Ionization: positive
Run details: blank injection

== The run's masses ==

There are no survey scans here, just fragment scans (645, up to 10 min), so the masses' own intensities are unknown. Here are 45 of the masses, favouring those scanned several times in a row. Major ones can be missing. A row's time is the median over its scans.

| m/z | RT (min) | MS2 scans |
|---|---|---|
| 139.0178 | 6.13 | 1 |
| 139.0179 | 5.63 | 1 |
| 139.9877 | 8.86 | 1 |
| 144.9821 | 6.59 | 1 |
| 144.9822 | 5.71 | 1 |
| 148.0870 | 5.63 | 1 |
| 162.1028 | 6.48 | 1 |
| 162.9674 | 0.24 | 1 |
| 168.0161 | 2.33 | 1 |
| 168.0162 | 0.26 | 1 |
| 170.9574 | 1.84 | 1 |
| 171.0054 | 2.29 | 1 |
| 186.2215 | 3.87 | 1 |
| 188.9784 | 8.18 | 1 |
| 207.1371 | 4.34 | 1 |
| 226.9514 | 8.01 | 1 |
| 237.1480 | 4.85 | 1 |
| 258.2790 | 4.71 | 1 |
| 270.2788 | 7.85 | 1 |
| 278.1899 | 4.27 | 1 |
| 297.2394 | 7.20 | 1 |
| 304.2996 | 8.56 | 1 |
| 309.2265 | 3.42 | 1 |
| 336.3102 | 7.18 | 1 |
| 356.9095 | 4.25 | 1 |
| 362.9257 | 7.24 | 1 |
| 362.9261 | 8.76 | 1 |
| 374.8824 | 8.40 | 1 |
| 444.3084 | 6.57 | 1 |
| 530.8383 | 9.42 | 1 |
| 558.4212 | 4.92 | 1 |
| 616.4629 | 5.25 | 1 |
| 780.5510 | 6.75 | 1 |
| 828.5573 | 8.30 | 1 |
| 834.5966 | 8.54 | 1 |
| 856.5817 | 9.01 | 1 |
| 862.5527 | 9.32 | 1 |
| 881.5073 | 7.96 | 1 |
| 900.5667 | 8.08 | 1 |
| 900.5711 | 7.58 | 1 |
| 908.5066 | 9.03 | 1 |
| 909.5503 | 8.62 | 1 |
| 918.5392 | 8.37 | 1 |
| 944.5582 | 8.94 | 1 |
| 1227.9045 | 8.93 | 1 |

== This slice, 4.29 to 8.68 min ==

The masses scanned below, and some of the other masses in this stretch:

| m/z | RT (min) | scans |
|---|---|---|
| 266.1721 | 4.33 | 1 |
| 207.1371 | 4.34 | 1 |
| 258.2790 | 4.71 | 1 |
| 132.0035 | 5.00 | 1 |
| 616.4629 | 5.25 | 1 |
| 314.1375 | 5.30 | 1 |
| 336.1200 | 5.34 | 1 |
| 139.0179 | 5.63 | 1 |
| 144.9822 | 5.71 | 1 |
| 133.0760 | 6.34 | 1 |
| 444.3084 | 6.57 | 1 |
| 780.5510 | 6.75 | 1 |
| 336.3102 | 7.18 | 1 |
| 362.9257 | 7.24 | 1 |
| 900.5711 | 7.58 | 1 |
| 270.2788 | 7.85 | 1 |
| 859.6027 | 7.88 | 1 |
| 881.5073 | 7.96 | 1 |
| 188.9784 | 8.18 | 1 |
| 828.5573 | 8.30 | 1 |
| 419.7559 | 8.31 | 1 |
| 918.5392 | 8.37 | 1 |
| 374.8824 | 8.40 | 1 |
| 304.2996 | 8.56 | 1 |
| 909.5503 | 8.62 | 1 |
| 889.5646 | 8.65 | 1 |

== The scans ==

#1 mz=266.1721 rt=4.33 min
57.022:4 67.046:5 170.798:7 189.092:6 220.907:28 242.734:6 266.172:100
The ion is C13H25NNaO3+. Another ion of the same compound would help confirm this.

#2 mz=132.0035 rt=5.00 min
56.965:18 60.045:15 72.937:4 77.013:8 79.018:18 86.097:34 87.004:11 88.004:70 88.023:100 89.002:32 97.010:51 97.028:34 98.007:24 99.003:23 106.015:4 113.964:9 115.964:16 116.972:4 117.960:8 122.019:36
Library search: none. No confident formula.

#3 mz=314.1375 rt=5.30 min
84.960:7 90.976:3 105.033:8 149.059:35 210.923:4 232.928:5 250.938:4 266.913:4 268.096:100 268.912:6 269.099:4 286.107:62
Likely Coumarin 314, CCOC(=O)c1cc2cc3c4c(c2oc1=O)CCCN4CCC3 or a close isomer (C18H19NO4, [M+H]+). Estimated probability 0.83. Class: Coumarins and derivatives.
Structure candidates for C18H19NO4 [M+H]+, most likely first: Coumarin 314, CCOC(=O)c1cc2cc3c4c(c2oc1=O)CCCN4CCC3 (0.47); other (0.53)
Peaks: 286.107 C16H16NO4+; 268.096 C16H14NO3+; 149.059 C9H9O2+; 105.033 C7H5O+

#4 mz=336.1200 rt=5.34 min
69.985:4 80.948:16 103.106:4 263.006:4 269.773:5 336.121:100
Appears at about the same time as scan 3, and the two masses fit one molecule, C18H19NO4, as [M+H]+ there and [M+Na]+ here. That would make the ion C18H19NNaO4+.

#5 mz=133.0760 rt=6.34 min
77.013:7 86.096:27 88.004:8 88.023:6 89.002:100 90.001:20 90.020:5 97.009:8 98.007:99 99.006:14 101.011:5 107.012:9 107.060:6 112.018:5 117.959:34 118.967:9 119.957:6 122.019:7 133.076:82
Best ion formula, uncertain: C8H9N2+. The call may need more than this one scan. Some main peaks are unassigned, so the spectrum may be mixed.

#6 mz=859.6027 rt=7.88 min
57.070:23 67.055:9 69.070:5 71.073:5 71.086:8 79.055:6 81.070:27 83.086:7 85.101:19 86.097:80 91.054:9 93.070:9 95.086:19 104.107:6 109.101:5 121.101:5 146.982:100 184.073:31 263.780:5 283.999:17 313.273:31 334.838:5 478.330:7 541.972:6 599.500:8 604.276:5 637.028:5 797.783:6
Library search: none. No confident formula.

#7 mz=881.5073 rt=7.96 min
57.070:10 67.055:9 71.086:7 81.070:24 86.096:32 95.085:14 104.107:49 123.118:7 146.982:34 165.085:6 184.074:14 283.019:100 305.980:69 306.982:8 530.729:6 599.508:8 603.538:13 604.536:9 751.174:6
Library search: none. No confident formula.

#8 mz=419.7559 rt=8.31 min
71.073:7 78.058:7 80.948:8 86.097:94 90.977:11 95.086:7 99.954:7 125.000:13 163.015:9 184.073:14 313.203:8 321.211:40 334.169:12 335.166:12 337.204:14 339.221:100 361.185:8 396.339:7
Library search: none. No confident formula.

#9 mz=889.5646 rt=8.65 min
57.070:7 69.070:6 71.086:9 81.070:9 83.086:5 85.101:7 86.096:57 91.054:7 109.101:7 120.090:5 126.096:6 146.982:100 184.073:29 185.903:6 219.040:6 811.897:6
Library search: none. No confident formula.

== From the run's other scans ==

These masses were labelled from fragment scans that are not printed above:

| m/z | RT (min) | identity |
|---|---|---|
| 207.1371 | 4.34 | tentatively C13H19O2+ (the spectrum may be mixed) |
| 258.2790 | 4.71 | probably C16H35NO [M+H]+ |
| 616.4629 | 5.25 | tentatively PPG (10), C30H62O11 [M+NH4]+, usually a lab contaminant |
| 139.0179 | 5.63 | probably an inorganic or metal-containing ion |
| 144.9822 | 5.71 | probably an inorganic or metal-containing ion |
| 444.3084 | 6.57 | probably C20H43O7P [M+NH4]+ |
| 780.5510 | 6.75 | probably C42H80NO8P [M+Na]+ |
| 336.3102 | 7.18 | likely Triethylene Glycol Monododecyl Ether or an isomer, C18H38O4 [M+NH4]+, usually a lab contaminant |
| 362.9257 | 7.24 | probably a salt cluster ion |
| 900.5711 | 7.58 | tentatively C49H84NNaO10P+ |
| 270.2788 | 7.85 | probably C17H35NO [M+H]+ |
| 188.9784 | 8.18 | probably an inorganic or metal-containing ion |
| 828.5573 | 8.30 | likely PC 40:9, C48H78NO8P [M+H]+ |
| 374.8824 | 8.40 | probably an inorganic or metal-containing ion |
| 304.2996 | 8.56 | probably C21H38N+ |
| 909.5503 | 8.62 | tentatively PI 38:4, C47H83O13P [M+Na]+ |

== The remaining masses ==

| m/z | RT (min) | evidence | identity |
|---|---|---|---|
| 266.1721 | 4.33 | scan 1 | probably C13H25NNaO3+ |
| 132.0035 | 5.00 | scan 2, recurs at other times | no label (perhaps background, or a peak's tail) |
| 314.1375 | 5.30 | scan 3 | likely Coumarin 314 or an isomer, C18H19NO4 [M+H]+, usually a lab contaminant |
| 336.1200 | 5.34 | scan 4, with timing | probably [M+Na]+ of the molecule that gives 314.1375 (likely Coumarin 314 or an isomer), usually a lab contaminant |
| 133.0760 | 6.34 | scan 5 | tentatively C8H9N2+ (the spectrum may be mixed) |
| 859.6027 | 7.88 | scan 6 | no label |
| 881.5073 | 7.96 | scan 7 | no label |
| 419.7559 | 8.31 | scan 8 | no label |
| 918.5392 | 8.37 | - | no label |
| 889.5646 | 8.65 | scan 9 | no label |

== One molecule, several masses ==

- At 5.30 min, 2 masses probably come from one molecule, likely Coumarin 314 or an isomer (C18H19NO4), usually a lab contaminant: 314.1375 [M+H]+ and 336.1200 [M+Na]+.